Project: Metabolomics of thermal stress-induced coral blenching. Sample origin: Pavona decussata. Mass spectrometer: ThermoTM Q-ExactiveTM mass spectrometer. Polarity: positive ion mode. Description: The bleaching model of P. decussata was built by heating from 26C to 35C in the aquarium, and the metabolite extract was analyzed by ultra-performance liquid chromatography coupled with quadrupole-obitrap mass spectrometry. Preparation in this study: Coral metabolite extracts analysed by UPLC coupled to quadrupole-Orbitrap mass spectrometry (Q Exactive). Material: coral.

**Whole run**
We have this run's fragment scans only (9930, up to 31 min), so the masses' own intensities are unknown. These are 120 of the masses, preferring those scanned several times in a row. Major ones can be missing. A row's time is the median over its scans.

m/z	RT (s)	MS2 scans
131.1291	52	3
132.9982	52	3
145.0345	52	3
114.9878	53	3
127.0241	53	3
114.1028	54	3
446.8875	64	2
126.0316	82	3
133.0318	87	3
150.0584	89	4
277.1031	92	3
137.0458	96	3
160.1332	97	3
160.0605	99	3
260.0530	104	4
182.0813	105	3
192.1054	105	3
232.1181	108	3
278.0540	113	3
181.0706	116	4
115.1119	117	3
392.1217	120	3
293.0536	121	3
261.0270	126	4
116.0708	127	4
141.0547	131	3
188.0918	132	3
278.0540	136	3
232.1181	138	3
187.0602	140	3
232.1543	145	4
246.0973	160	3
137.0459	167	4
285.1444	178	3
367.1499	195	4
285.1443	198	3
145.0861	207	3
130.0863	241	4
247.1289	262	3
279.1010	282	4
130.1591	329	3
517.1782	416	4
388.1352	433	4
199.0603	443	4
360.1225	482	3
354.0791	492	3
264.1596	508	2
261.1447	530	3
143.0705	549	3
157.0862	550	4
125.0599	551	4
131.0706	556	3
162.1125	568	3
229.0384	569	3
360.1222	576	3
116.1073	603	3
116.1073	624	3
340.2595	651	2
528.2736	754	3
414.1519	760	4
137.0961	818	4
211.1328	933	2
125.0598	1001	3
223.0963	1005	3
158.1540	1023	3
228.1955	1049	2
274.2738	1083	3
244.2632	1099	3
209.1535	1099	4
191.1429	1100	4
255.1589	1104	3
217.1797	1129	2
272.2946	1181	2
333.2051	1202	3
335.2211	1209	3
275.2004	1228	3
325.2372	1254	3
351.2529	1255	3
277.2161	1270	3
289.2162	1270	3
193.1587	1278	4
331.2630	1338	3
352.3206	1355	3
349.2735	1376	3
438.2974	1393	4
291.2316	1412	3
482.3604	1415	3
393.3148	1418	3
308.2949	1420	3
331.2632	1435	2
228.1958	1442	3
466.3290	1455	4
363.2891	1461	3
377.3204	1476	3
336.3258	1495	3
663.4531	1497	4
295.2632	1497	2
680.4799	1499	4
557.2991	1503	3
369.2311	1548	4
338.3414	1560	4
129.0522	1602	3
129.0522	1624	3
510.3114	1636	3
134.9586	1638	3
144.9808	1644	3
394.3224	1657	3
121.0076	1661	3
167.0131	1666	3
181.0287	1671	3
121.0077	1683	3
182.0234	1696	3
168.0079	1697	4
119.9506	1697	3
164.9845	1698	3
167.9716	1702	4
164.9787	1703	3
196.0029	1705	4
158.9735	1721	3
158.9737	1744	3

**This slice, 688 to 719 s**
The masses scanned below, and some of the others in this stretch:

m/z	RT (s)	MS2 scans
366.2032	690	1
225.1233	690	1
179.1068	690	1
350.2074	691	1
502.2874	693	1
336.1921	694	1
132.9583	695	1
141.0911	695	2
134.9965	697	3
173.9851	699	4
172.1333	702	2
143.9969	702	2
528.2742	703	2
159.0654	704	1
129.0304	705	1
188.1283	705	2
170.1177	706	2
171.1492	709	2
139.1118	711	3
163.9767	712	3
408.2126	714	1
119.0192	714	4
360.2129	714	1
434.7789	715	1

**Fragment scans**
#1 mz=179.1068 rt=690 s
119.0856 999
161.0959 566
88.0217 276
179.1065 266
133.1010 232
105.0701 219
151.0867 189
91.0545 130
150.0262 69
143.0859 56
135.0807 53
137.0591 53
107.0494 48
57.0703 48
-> Ion C11H15O2+, likely [M+H]+ of C11H14O2; structure open.
Peak formulas, by exact mass: 179.1065 C11H15O2+ precursor; 161.0959 C11H13O+ (H2O lost); 143.0859 C11H11+ (2 H2O lost); 137.0591 C8H9O2+ (C3H6 lost); 135.0807 C9H11O+ (C2H4O lost); 133.1010 C10H13+ (CH2O2 lost); 119.0856 C9H11+ (C2H4O2 lost); 107.0494 C7H7O+ (C4H8O lost); 105.0701 C8H9+ (C3H6O2 lost); 91.0545 C7H7+ (C4H8O2 lost); 57.0703 C4H9+ (C7H6O2 lost)

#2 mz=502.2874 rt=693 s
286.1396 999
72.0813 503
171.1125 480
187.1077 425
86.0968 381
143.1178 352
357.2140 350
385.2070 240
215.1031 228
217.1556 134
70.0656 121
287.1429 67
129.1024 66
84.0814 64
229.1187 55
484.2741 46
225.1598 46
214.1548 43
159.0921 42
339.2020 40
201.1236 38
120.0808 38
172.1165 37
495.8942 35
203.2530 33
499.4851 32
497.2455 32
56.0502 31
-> Ion formula probably C22H40N5O8+. The call may need more than this one scan.
Peak formulas, by exact mass: 357.2140 C16H29N4O5+ (C6H11NO3 lost); 286.1396 C12H20N3O5+; 229.1187 C10H17N2O4+; 225.1598 C12H21N2O2+; 217.1556 C10H21N2O3+; 215.1031 C9H15N2O4+; 214.1548 C10H20N3O2+; 187.1077 C8H15N2O3+; 171.1125 C8H15N2O2+; 159.0921 C10H11N2+; 143.1178 C7H15N2O+; 129.1024 C6H13N2O+; 86.0968 C5H12N+; 84.0814 C5H10N+; 72.0813 C4H10N+; 70.0656 C4H8N+

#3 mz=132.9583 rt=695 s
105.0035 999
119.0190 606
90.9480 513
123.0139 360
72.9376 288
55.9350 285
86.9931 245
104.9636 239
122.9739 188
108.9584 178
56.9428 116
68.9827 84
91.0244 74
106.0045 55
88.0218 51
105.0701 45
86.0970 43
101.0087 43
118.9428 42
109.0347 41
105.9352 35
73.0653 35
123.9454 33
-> Precursor loses CO to 104.9636, C2H2O to 90.9480, C2H4O2 to 72.9376.

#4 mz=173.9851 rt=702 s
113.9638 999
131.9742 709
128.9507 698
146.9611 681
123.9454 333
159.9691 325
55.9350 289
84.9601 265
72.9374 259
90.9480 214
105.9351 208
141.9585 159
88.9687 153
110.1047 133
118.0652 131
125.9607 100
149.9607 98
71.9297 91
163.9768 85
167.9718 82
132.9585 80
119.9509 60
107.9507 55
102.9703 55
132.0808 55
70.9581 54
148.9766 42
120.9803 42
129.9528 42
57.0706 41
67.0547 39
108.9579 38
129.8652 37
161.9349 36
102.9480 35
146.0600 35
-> Reads as inorganic or metal-containing ion.

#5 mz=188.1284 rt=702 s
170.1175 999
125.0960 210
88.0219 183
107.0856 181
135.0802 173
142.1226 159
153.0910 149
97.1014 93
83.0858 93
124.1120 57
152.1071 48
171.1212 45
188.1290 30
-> [M+H]+ of C9H17NO3; best candidate, uncertain: 9-amino-9-oxononanoic acid, NC(=O)CCCCCCCC(=O)O.
Chance of each structure for C9H17NO3 [M+H]+: 9-amino-9-oxononanoic acid, NC(=O)CCCCCCCC(=O)O: 0.52; 8-amino-7-oxononanoic acid, CC(N)C(=O)CCCCCC(=O)O: 0.07; 8-amino-2-methyl-8-oxooctanoic acid, CC(CCCCCC(N)=O)C(=O)O: 0.05; something else: 0.36
Peak formulas, by exact mass: 188.1290 C9H18NO3+ precursor; 170.1175 C9H16NO2+ (H2O lost); 153.0910 C9H13O2+ (H2O + NH3 lost); 152.1071 C9H14NO+ (2 H2O lost); 142.1226 C8H16NO+ (CH2O2 lost); 135.0802 C9H11O+ (2 H2O + NH3 lost); 125.0960 C8H13O+ (CH5NO2 lost); 124.1120 C8H14N+ (CH2O2 + H2O lost); 107.0856 C8H11+; 97.1014 C7H13+ (C2H5NO3 lost); 83.0858 C6H11+ (C3H7NO3 lost)

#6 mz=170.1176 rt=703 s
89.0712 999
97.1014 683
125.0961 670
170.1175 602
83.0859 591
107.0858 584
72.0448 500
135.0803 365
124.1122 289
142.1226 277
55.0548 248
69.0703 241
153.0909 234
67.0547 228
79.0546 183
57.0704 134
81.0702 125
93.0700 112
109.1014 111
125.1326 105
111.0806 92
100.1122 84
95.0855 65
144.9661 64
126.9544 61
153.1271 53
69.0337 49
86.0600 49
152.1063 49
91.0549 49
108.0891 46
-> Elutes with scan 5, and together they fit one molecule, C9H17NO3, as [M+H]+ there and [M+H-H2O]+ here. That would make the ion C9H16NO2+.
Chance of each structure for C9H17NO3 [M+H-H2O]+: 9-amino-9-oxononanoic acid, NC(=O)CCCCCCCC(=O)O: 0.10; something else: 0.90
Peak formulas, by exact mass: 170.1175 C9H16NO2+ precursor; 153.0909 C9H13O2+ (NH3 lost); 152.1063 C9H14NO+ (H2O lost); 142.1226 C8H16NO+ (CO lost); 135.0803 C9H11O+ (H2O + NH3 lost); 125.0961 C8H13O+ (CH3NO lost); 124.1122 C8H14N+ (CH2O2 lost); 111.0806 C7H11O+ (C2H5NO lost); 109.1014 C8H13+ (CH3NO2 lost); 107.0858 C8H11+ (CH5NO2 lost); 100.1122 C6H14N+ (C3H2O2 lost); 97.1014 C7H13+ (C2H3NO2 lost); 95.0855 C7H11+ (C2H5NO2 lost); 93.0700 C7H9+ (C2H7NO2 lost); 91.0549 C7H7+; 86.0600 C4H8NO+ (C5H8O lost); 83.0859 C6H11+ (C3H5NO2 lost); 81.0702 C6H9+ (C3H7NO2 lost); 79.0546 C6H7+ (C3H9NO2 lost); 72.0448 C3H6NO+ (C6H10O lost); 69.0703 C5H9+ (C4H7NO2 lost); 69.0337 C4H5O+ (C5H11NO lost); 67.0547 C5H7+ (C4H9NO2 lost); 57.0704 C4H9+ (C5H7NO2 lost); 55.0548 C4H7+ (C5H9NO2 lost)

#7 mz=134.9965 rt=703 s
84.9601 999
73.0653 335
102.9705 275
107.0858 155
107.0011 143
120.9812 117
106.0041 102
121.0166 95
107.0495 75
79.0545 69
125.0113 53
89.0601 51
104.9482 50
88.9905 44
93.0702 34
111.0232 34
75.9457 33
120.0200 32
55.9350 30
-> Reads as metal adduct ion.

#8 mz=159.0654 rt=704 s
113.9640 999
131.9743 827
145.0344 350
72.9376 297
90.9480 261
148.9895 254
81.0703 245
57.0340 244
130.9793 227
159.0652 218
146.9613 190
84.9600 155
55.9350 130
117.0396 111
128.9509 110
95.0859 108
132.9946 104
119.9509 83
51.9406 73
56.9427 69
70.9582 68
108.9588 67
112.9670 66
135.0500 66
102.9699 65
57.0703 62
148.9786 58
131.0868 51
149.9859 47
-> Ion formula probably C7H11O4+. This scan alone may not settle the call. Some main peaks are unassigned, so the spectrum may be mixed.

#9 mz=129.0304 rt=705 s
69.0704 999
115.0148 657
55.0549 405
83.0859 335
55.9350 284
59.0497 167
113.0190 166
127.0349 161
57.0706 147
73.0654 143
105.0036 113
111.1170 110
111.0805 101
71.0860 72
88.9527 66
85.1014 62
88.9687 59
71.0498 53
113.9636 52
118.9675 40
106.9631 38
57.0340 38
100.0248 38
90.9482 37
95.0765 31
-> No confident match or formula.

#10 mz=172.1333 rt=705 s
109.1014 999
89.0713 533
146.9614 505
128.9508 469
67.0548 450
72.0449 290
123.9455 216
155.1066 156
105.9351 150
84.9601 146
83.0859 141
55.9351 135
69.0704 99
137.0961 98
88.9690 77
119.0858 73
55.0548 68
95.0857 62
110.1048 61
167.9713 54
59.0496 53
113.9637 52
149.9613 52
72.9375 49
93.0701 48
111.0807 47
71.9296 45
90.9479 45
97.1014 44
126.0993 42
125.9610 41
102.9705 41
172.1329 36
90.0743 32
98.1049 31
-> The ion is C9H18NO2+.

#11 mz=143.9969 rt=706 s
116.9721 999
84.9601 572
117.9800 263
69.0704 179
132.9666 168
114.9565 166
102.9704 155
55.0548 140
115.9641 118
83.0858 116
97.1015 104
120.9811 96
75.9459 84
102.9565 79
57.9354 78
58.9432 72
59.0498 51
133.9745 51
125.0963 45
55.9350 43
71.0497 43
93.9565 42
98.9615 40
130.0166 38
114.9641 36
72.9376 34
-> Reads as inorganic or metal-containing ion.

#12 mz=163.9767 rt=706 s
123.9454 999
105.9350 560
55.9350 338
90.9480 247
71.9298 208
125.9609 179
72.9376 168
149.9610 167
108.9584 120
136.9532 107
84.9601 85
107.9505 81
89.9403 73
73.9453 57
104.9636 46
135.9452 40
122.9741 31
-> Reads as inorganic or metal-containing ion.

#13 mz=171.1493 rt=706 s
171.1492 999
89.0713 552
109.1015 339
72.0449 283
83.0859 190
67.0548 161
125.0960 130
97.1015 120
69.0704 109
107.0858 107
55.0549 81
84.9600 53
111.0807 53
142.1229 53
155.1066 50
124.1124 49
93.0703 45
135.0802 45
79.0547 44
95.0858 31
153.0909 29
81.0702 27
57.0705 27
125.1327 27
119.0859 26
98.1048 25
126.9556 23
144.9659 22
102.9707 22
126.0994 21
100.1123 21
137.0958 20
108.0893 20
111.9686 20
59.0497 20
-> Ion C9H19N2O+, likely [M+H]+ of C9H18N2O; structure open.
Peak formulas, by exact mass: 171.1492 C9H19N2O+ precursor; 142.1229 C8H16NO+ (CH3N lost); 125.0960 C8H13O+ (CH6N2 lost); 124.1124 C8H14N+ (CH5NO lost); 111.0807 C7H11O+ (C2H8N2 lost); 109.1015 C8H13+ (CH6N2O lost); 107.0858 C8H11+; 97.1015 C7H13+ (C2H6N2O lost); 95.0858 C7H11+ (C2H8N2O lost); 93.0703 C7H9+; 89.0713 C3H9N2O+ (C6H10 lost); 83.0859 C6H11+ (C3H8N2O lost); 81.0702 C6H9+ (C3H10N2O lost); 79.0547 C6H7+; 72.0449 C3H6NO+ (C6H13N lost); 69.0704 C5H9+ (C4H10N2O lost); 67.0548 C5H7+ (C4H12N2O lost); 57.0705 C4H9+ (C5H10N2O lost); 55.0549 C4H7+ (C5H12N2O lost)

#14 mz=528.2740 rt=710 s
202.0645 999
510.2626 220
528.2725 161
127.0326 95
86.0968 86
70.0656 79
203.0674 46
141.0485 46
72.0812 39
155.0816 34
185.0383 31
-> Ranked ion formulas (unconfirmed): C25H42N3O7S+, score 0.67. The first would be C25H41N3O7S as [M+H]+. If C25H42N3O7S+: fragments: 510.2626 C25H40N3O6S+, 141.0485 C6H9N2S+, 127.0326 C5H7N2S+, 86.0968 C5H12N+, 70.0656 C4H8N+.

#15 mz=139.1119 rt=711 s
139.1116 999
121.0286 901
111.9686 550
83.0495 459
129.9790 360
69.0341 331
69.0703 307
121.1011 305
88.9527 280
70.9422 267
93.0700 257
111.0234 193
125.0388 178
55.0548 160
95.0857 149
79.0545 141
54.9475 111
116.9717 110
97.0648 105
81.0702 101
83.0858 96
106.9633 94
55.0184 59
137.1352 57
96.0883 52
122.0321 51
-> The ion is C9H15O+.

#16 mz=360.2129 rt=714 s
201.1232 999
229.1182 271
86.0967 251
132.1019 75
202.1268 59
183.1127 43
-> Ion C16H30N3O6+, likely [M+H]+ of C16H29N3O6; structure open. Likely class: Polypeptides.
Chance of each structure for C16H29N3O6 [M+H]+: Asp-Ile-Ile, CCC(C)C(NC(=O)C(NC(=O)C(N)CC(=O)O)C(C)CC)C(=O)O: 0.11; Asp-Leu-Ile, CCC(C)C(NC(=O)C(CC(C)C)NC(=O)C(N)CC(=O)O)C(=O)O: 0.08; Asp-Leu-Leu, CC(C)CC(NC(=O)C(CC(C)C)NC(=O)C(N)CC(=O)O)C(=O)O: 0.07; Asp-Ile-Leu, CCC(C)C(NC(=O)C(N)CC(=O)O)C(=O)NC(CC(C)C)C(=O)O: 0.07; something else: 0.67
Peak formulas, by exact mass: 229.1182 C10H17N2O4+ (C6H13NO2 lost); 201.1232 C9H17N2O3+ (C7H13NO3 lost); 183.1127 C9H15N2O2+ (C7H15NO4 lost); 132.1019 C6H14NO2+; 86.0967 C5H12N+

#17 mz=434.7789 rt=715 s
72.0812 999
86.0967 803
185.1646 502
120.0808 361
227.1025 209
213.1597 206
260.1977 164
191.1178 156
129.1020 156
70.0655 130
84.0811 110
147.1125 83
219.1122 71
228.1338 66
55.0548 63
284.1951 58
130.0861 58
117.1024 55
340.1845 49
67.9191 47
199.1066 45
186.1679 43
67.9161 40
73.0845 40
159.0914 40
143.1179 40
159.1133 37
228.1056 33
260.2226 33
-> Fragments with one fitting formula: 147.1125 C6H15N2O2+, 130.0861 C6H12NO2+, 120.0808 C8H10N+, 117.1024 C5H13N2O+, 86.0967 C5H12N+, 84.0811 C5H10N+, 72.0812 C4H10N+, 70.0655 C4H8N+, 55.0548 C4H7+. Commonly read as 120.0808 (phenylalanine immonium), 86.0967 (leucine or isoleucine immonium), though other structures fit.

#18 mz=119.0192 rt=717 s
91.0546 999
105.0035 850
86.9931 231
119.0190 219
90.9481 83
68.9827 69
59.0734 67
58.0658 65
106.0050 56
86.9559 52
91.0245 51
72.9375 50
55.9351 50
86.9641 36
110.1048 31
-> Reads as magnesium adduct ion (MgC2H7O4+).

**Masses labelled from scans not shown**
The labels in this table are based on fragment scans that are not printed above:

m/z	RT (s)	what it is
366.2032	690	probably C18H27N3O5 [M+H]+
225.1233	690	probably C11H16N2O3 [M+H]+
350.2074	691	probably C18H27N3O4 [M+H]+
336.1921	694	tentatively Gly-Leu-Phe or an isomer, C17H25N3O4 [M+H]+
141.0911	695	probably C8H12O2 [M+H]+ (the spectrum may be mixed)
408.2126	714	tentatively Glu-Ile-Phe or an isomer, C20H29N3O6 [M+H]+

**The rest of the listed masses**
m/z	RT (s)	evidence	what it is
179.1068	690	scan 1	probably C11H14O2 [M+H]+
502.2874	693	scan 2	tentatively C22H40N5O8+
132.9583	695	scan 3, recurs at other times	unassigned (perhaps background, or a peak's tail)
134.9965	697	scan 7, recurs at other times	probably a metal adduct ion (perhaps background, or a peak's tail)
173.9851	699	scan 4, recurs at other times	probably an inorganic or metal-containing ion (perhaps background, or a peak's tail)
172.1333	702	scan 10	probably C9H18NO2+
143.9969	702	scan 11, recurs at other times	probably an inorganic or metal-containing ion (perhaps background, or a peak's tail)
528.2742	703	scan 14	unassigned
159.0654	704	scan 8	tentatively C7H11O4+ (the spectrum may be mixed)
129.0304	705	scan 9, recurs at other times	unassigned (perhaps background, or a peak's tail)
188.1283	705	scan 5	tentatively 9-amino-9-oxononanoic acid, C9H17NO3 [M+H]+
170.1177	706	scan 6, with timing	probably [M+H-H2O]+ of the molecule that gives 188.1283 (tentatively 9-amino-9-oxononanoic acid)
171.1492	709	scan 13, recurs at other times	probably C9H18N2O [M+H]+ (perhaps background, or a peak's tail)
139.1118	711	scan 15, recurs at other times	probably C9H15O+ (perhaps background, or a peak's tail)
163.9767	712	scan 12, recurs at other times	probably an inorganic or metal-containing ion (perhaps background, or a peak's tail)
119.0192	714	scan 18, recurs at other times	probably a magnesium adduct ion (perhaps background, or a peak's tail)
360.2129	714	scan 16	probably C16H29N3O6 [M+H]+
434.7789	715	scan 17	unassigned

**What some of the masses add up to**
- At 705 s, 2 masses probably come from one molecule, tentatively 9-amino-9-oxononanoic acid (C9H17NO3): 188.1283 [M+H]+ and 170.1177 [M+H-H2O]+.